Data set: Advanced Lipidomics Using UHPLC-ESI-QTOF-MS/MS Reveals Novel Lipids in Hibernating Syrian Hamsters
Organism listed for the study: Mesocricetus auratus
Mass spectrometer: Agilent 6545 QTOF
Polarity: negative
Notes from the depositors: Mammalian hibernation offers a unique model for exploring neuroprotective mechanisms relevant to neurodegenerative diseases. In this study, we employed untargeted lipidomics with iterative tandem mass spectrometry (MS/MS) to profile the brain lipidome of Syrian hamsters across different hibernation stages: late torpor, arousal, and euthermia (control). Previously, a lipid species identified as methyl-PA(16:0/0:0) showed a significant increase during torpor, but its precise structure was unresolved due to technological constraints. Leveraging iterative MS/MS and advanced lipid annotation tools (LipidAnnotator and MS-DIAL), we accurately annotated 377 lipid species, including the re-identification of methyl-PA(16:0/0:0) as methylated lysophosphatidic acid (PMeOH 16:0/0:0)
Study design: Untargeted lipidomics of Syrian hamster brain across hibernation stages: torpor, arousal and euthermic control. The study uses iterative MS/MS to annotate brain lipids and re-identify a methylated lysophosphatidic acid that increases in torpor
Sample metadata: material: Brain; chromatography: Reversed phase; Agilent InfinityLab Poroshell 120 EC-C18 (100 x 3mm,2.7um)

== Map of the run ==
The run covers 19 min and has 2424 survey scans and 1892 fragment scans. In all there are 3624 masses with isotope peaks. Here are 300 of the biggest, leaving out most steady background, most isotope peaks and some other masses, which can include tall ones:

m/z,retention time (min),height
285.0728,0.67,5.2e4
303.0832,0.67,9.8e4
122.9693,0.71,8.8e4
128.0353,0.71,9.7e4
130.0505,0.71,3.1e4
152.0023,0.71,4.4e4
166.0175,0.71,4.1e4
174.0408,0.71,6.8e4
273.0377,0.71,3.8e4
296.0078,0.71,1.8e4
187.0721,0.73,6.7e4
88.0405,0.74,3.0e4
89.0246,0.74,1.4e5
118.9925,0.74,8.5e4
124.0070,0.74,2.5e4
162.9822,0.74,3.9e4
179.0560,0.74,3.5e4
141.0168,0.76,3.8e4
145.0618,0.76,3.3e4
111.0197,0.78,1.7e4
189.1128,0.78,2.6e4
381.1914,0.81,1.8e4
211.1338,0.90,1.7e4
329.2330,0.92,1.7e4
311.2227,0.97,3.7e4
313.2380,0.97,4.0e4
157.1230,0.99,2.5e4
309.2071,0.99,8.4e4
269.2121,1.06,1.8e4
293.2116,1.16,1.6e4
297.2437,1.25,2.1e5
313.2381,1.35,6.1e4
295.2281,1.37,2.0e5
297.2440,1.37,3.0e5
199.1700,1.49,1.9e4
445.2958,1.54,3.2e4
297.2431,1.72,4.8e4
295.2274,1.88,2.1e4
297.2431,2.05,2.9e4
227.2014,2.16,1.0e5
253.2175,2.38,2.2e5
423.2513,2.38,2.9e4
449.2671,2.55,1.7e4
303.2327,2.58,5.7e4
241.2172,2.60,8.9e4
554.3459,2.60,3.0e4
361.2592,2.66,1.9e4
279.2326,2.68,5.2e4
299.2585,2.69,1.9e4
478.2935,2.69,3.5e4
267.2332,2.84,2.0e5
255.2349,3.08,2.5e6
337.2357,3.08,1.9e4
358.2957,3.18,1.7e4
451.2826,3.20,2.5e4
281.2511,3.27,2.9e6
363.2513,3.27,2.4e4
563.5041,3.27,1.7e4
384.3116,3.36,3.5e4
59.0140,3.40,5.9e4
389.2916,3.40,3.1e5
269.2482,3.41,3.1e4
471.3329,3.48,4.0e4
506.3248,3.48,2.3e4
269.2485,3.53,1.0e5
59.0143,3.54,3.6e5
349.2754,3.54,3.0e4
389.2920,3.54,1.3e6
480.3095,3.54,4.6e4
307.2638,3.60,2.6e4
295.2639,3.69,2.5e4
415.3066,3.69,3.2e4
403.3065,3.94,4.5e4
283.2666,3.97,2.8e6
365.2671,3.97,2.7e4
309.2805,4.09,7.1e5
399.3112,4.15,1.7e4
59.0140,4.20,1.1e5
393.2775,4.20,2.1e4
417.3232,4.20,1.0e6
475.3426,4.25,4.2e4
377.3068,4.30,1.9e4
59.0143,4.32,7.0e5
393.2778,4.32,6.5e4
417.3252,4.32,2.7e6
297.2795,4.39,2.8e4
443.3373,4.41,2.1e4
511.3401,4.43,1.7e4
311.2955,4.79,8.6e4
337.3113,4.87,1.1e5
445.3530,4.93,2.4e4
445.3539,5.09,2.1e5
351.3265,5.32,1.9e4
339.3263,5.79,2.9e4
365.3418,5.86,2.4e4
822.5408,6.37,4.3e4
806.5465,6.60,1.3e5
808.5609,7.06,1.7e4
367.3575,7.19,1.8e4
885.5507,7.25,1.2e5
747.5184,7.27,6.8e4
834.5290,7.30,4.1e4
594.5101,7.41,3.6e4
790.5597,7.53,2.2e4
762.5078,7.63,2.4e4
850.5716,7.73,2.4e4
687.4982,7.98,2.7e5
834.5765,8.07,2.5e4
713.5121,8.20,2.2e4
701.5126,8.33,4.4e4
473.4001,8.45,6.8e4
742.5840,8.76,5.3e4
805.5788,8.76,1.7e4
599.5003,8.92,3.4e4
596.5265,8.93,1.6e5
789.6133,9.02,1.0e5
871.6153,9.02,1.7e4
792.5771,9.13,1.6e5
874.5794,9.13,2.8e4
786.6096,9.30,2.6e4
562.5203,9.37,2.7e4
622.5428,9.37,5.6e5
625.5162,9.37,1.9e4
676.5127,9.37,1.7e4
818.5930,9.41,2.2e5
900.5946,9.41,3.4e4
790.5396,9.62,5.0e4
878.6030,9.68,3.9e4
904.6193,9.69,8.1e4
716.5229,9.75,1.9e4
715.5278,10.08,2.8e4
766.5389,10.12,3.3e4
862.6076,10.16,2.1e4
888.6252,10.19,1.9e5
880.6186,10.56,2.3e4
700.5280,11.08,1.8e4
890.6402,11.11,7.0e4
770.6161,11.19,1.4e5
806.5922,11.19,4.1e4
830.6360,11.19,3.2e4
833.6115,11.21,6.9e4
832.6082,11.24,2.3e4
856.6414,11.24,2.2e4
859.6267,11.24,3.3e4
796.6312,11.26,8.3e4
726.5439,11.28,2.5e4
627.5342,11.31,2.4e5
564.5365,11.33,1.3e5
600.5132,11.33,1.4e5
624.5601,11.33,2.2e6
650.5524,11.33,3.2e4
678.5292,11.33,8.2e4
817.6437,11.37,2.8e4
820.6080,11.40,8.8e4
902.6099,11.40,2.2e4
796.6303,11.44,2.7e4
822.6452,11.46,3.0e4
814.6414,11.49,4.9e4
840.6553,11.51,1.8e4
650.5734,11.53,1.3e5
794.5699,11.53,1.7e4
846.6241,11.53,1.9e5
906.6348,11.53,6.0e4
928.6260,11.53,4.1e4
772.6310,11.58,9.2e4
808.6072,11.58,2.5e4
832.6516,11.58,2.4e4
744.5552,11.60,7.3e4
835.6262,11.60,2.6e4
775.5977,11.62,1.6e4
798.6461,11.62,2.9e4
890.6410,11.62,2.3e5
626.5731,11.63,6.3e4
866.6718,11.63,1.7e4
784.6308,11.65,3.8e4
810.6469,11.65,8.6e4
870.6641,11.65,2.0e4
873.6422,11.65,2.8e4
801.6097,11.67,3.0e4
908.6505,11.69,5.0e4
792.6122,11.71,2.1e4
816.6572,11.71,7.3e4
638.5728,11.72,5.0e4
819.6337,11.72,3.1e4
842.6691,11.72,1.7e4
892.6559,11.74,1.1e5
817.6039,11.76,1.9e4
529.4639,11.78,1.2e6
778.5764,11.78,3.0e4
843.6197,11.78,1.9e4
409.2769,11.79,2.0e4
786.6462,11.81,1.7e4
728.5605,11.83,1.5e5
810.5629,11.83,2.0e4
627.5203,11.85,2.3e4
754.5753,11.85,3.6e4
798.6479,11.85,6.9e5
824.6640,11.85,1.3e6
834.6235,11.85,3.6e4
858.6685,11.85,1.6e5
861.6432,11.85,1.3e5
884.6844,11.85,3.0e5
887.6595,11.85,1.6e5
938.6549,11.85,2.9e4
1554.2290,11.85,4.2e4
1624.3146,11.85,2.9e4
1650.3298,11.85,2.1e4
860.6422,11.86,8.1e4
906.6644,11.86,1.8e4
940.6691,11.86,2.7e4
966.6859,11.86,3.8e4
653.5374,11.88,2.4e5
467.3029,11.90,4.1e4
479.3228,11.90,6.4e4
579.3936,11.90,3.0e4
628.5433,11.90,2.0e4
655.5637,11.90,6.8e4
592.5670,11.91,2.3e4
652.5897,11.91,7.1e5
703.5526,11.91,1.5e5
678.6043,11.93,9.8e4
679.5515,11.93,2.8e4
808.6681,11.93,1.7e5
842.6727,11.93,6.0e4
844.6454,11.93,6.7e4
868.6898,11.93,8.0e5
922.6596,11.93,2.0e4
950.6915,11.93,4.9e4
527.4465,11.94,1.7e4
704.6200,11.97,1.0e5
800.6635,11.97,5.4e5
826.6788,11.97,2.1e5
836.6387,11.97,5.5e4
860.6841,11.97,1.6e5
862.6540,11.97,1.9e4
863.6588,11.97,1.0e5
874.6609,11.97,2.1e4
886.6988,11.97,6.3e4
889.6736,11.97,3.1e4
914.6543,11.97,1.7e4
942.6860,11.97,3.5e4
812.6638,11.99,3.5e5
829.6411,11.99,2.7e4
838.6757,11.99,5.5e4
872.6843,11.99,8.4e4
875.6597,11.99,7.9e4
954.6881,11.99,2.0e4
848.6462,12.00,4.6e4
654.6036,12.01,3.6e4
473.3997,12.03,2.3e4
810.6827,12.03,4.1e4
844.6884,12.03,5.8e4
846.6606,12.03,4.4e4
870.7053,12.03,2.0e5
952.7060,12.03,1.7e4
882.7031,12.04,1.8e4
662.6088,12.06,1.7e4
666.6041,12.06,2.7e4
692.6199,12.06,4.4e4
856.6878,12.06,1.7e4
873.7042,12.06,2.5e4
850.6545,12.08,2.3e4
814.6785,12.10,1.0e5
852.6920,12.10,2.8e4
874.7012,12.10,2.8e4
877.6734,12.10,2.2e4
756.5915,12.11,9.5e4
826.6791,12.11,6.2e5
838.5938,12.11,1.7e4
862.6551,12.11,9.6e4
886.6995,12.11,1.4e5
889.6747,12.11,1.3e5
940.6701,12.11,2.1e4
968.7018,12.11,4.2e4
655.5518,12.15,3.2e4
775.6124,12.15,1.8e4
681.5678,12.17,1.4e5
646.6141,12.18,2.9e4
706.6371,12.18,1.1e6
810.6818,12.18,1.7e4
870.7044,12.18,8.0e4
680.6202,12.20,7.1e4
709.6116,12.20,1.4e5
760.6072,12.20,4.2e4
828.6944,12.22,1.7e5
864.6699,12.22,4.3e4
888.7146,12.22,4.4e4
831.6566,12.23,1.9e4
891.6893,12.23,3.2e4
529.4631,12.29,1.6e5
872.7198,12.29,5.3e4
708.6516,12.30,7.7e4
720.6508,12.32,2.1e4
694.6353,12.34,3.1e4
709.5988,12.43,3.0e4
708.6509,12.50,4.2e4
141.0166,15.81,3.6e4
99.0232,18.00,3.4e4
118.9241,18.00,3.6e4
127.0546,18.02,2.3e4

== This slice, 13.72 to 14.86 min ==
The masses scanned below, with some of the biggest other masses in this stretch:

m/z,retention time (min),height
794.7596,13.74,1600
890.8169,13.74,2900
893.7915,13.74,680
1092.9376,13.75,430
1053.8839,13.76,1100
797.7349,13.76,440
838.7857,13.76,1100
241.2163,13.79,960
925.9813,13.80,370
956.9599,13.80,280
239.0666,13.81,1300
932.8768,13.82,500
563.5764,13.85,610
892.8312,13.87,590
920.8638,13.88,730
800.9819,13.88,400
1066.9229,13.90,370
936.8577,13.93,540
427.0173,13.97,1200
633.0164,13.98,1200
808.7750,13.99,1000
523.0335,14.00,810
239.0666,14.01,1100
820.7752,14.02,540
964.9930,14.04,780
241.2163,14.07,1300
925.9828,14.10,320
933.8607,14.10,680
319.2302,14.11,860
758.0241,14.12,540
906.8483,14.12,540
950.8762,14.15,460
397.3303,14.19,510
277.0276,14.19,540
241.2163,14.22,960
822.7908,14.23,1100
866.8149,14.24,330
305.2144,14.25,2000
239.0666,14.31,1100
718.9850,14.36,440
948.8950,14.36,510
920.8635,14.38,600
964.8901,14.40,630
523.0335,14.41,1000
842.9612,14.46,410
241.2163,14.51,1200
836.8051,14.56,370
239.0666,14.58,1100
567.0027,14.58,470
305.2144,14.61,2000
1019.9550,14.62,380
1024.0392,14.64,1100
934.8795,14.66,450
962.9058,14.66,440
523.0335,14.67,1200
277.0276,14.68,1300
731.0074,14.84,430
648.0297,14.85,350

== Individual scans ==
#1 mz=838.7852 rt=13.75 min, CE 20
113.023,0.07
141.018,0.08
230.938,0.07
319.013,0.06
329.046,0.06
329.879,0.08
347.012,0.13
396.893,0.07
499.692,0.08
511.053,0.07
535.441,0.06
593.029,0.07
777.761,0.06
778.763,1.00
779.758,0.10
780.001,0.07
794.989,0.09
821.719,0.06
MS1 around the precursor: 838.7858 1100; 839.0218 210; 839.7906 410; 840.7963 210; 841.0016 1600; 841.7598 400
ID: Probably Cer 50:0;O3, C50H101NO4, as [M+CH3COO]-. Confidence 0.74.
Annotated peaks: 778.763 C50H100NO4- (C2H4O2 lost) | 141.018 C6H5O4- | 113.023 C5H5O3-

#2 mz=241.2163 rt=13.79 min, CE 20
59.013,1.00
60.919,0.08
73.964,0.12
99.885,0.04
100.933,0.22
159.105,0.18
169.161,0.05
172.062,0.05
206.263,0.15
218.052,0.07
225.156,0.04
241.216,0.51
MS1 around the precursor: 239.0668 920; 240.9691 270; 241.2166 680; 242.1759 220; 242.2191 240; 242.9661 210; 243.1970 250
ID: Candidate ion formulas, none certain: C15H29O2- 0.24.

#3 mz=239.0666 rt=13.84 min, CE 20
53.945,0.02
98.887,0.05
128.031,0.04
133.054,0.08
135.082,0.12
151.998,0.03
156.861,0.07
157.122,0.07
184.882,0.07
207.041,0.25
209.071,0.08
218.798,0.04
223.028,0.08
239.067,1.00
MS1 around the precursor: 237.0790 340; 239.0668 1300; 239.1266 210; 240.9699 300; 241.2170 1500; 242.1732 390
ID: Neutral losses: CH4O to 207.041. Candidate ion formulas, none certain: C10H11N2O5- 0.44.

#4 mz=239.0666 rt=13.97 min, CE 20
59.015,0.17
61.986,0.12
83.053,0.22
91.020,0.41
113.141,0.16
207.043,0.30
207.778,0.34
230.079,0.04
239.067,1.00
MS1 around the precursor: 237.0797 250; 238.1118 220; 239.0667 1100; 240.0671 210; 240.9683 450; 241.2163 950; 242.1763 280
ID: Tentative composition C10H11N2O5-. This scan alone may not settle the call. Confidence 0.70.
Annotated peaks: 239.067 C10H11N2O5- precursor | 207.043 C9H7N2O4- (CH4O lost) | 59.015 C2H3O2-

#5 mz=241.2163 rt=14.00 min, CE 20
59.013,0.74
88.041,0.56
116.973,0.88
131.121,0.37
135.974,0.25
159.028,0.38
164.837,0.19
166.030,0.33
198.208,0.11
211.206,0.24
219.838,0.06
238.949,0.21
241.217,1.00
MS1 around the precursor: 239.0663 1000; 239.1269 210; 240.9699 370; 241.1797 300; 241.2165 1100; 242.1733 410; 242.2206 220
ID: Tentative composition C15H29O2-. This scan alone may not settle the call. Some main peaks are unassigned, so the spectrum may be mixed.

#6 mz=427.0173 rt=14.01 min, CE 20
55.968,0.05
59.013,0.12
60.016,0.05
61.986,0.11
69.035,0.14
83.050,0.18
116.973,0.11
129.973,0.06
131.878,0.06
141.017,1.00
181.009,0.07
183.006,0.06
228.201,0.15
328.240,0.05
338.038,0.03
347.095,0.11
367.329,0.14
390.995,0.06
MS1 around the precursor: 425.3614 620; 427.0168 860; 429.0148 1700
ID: Probably not a sample metabolite as such: salt cluster ion, C10H16O11Na5-. This scan alone may not settle the call. Confidence 0.86.

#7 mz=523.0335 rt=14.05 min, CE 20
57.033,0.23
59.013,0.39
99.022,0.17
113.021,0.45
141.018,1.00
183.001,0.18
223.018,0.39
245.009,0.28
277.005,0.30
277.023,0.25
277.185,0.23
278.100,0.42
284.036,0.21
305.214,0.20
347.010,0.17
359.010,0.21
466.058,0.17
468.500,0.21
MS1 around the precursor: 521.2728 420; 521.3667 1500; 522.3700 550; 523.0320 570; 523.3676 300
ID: Unknown. The spectrum may be mixed.

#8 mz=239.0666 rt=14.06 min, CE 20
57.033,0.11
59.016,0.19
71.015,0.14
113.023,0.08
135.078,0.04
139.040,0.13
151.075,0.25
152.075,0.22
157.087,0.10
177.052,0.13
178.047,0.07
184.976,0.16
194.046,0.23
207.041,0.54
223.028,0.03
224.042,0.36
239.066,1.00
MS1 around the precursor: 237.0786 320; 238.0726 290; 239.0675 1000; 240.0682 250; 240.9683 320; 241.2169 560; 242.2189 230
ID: C10H11N2O5-; most likely C10H12N2O5 as [M-H]-. No structure assigned. Confidence 0.71.
Possible structures for C10H12N2O5 [M-H]- (probability): Dinoterb, CC(C)(C)c1cc([N+](=O)[O-])cc([N+](=O)[O-])c1O 44% | Dinoseb, CCC(C)c1cc([N+](=O)[O-])cc([N+](=O)[O-])c1O 14% | 4-tert-butyl-2,6-dinitrophenol, CC(C)(C)c1cc([N+](=O)[O-])c(O)c([N+](=O)[O-])c1 4% | not listed 38%
Annotated peaks: 239.066 C10H11N2O5- precursor | 207.041 C9H7N2O4- (CH4O lost) | 194.046 C9H8NO4- (CH3NO lost) | 151.075 C9H11O2- (CN2O3 lost) | 139.040 C7H7O3- | 113.023 C5H5O3- | 71.015 C3H3O2- | 59.016 C2H3O2- | 57.033 C3H5O-

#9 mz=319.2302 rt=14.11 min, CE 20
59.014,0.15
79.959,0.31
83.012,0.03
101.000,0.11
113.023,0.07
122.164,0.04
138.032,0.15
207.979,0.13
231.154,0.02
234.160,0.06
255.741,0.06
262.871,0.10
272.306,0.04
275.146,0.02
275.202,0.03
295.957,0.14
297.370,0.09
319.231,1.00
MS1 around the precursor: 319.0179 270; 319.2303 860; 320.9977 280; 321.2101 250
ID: Candidate ion formulas, none certain: C17H35O3S- 0.32.

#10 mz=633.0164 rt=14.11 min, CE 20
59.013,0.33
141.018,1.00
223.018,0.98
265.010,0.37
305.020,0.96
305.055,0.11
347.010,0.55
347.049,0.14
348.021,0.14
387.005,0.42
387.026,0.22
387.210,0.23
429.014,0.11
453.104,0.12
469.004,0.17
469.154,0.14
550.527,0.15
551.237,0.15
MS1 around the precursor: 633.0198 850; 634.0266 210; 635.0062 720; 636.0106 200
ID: Candidate ion formulas, none certain: C22H18O20P- 0.12.

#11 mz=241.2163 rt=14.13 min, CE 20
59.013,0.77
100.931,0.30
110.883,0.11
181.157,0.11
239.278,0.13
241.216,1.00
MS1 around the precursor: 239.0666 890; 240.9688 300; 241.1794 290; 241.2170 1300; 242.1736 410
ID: C15H29O2-; most likely C15H30O2 as [M-H]-. No structure assigned. Confidence 0.71.
Annotated peaks: 241.216 C15H29O2- precursor | 59.013 C2H3O2-

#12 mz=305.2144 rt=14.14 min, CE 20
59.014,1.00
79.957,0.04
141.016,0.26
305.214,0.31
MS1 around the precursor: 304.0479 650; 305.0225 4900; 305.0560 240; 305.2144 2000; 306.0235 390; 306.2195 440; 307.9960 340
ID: Candidate ion formulas, none certain: C19H29O3- 0.44; C16H33O3S- 0.10. The spectrum may be mixed.

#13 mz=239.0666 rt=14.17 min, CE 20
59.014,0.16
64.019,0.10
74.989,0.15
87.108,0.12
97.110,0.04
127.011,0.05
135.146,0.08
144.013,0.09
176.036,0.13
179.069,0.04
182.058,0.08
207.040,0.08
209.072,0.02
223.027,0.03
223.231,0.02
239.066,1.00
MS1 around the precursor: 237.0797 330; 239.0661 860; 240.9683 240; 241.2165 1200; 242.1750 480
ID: Tentative composition C10H11N2O5-.

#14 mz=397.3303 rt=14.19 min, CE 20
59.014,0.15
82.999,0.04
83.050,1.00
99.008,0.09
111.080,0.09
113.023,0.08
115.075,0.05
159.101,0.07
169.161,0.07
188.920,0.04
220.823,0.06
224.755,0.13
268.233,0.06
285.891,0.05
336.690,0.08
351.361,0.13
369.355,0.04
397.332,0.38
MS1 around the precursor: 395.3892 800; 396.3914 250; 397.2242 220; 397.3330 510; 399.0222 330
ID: Candidate ion formulas, none certain: C24H45O4- 0.48.

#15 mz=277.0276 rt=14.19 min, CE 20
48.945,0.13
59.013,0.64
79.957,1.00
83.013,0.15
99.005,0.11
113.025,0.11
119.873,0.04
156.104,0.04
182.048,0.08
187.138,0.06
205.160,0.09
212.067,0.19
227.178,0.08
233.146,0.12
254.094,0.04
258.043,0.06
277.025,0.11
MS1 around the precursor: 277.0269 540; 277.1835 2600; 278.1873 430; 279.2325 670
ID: Candidate ion formulas, none certain: C12H9N2O4S- 0.14; C10H14O5PS- 0.11. The spectrum may be mixed.

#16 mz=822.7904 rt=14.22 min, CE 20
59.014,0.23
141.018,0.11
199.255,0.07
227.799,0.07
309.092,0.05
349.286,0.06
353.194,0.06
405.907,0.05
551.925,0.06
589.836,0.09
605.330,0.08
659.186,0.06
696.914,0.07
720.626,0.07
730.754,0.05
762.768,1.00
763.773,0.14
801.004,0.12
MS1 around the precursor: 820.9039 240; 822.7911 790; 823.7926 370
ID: Tentative composition C52H104NO5-. Confidence 0.74. Likely class: Sphingolipids.
Annotated peaks: 762.768 C50H100NO3- (C2H4O2 lost) | 349.286 C26H37- | 141.018 C6H5O4- | 59.014 C2H3O2-

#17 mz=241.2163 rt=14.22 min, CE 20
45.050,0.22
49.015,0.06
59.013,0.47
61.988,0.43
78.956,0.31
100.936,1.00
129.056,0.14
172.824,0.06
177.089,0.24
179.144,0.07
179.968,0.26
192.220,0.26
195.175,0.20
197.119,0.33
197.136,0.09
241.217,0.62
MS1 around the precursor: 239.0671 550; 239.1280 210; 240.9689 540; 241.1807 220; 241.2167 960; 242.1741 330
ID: Tentative composition C15H29O2-. This scan alone may not settle the call. Some main peaks are unassigned, so the spectrum may be mixed.

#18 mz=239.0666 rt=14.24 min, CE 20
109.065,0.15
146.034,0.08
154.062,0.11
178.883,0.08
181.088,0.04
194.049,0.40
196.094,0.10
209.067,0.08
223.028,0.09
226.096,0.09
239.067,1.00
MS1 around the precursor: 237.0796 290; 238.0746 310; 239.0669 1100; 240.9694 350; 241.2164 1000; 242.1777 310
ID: Tentative composition C10H11N2O5-.

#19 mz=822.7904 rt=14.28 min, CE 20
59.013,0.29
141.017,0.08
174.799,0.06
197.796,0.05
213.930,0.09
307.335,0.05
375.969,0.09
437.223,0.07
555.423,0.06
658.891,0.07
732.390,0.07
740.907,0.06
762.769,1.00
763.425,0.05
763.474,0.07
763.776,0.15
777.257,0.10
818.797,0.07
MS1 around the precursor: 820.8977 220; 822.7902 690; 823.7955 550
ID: Tentative composition C52H104NO5-. Confidence 0.78. Likely class: Sphingolipids.
Annotated peaks: 762.769 C50H100NO3- (C2H4O2 lost) | 307.335 C22H43- | 141.017 C6H5O4- | 59.013 C2H3O2-

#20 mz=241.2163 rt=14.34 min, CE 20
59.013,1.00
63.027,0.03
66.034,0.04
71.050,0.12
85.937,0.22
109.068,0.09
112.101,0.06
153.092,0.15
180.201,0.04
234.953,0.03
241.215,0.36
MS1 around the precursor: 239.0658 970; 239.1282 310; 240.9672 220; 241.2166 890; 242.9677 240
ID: Candidate ion formulas, none certain: C15H29O2- 0.24.

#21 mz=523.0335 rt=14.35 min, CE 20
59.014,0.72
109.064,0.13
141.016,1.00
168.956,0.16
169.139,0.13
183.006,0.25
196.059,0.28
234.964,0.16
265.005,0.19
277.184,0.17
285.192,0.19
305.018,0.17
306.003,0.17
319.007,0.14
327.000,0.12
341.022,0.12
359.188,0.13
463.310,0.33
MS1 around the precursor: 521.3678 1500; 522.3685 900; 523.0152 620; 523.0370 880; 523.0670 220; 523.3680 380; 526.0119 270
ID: Unknown. The spectrum may be mixed.

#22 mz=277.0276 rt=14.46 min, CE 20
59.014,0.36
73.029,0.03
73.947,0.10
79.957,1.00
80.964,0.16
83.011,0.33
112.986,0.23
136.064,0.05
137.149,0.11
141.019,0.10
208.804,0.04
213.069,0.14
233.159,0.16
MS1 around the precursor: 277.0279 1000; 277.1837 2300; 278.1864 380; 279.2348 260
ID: Not annotated. The spectrum may be mixed.

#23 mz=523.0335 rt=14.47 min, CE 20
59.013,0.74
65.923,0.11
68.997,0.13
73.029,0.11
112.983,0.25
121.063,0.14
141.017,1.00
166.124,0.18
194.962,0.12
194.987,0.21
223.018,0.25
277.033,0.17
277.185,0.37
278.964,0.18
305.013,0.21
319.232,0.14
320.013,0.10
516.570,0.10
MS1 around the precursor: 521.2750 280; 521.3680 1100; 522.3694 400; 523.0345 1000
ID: Unassigned.

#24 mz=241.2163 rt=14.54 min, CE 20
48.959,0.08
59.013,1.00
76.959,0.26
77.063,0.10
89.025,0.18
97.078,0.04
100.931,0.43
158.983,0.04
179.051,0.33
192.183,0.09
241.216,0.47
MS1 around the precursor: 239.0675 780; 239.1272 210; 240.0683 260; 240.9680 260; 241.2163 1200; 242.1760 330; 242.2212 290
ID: Unassigned.

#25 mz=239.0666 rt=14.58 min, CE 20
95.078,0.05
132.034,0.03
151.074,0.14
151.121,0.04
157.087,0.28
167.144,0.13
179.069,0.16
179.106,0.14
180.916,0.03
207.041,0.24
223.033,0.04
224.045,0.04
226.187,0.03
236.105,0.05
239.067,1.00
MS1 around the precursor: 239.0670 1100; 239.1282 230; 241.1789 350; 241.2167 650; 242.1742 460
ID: Tentative composition C10H11N2O5-.

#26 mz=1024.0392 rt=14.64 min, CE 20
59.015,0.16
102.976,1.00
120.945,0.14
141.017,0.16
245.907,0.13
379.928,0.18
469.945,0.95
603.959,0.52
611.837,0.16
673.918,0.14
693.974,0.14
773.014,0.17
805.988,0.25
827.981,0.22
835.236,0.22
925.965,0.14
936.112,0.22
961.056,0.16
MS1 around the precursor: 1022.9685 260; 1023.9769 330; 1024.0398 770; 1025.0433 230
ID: No confident match or formula.

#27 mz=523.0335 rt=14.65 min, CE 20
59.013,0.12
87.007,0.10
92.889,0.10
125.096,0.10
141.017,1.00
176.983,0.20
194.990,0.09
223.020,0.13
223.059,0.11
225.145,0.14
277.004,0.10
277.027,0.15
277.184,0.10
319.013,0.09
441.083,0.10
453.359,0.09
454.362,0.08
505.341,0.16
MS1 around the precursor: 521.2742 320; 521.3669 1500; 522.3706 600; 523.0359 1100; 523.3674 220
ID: No annotation.

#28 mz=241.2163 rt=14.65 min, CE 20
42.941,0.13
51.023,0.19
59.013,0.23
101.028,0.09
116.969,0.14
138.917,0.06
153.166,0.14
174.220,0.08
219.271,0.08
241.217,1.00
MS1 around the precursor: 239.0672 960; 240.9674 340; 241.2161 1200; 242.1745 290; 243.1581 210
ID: Candidate ion formulas, none certain: C15H29O2- 0.45.

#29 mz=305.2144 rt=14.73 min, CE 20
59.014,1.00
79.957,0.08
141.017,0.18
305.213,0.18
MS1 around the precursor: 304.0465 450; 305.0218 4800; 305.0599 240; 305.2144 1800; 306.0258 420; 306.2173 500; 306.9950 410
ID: Candidate ion formulas, none certain: C19H29O3- 0.12; C16H33O3S- 0.09. The spectrum may be mixed.

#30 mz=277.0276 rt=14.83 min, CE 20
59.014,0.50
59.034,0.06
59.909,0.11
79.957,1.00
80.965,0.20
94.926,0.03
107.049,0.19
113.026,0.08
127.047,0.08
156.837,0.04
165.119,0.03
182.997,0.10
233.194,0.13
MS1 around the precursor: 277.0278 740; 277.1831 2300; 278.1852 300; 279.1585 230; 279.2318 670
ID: Candidate ion formulas, none certain: C12H9N2O4S- 0.35. The spectrum may be mixed.

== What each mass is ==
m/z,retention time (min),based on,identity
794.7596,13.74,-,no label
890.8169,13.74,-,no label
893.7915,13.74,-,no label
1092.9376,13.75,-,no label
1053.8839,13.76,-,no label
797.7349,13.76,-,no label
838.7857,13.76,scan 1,"likely Cer 50:0;O3, C50H101NO4 [M+CH3COO]-"
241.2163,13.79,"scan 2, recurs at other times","no label (perhaps background, or a peak's tail)"
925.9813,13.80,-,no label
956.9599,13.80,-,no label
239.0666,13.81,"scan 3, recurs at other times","no label (perhaps background, or a peak's tail)"
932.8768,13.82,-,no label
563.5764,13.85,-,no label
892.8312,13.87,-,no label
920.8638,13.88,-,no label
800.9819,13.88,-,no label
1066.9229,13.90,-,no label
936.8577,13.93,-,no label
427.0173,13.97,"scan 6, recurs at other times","probably a salt cluster ion (perhaps background, or a peak's tail)"
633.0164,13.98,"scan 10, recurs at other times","no label (perhaps background, or a peak's tail)"
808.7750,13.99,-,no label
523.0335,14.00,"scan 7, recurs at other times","no label (perhaps background, or a peak's tail)"
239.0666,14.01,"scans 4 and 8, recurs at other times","probably C10H12N2O5 [M-H]- (perhaps background, or a peak's tail)"
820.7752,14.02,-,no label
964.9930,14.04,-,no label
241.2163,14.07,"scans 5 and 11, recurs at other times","probably C15H30O2 [M-H]- (perhaps background, or a peak's tail)"
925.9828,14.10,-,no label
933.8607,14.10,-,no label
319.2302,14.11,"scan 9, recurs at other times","no label (perhaps background, or a peak's tail)"
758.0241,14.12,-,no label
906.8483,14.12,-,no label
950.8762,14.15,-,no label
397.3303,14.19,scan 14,no label
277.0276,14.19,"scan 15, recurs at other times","no label (perhaps background, or a peak's tail)"
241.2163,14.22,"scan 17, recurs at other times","tentatively C15H29O2- (the spectrum may be mixed) (perhaps background, or a peak's tail)"
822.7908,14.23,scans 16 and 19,tentatively C52H104NO5-
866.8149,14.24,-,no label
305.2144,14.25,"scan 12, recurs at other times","no label (perhaps background, or a peak's tail)"
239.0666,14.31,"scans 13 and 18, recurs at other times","tentatively C10H11N2O5- (perhaps background, or a peak's tail)"
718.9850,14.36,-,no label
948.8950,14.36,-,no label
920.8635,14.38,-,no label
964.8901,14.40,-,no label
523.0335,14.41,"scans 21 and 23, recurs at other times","no label (perhaps background, or a peak's tail)"
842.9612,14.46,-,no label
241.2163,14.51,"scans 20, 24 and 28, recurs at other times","no label (perhaps background, or a peak's tail)"
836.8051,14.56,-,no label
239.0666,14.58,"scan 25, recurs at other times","tentatively C10H11N2O5- (perhaps background, or a peak's tail)"
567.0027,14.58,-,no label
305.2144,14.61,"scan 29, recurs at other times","no label (perhaps background, or a peak's tail)"
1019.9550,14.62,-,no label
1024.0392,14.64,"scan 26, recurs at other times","no label (perhaps background, or a peak's tail)"
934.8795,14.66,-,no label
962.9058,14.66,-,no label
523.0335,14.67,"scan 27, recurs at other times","no label (perhaps background, or a peak's tail)"
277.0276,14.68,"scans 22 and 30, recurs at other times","no label (perhaps background, or a peak's tail)"
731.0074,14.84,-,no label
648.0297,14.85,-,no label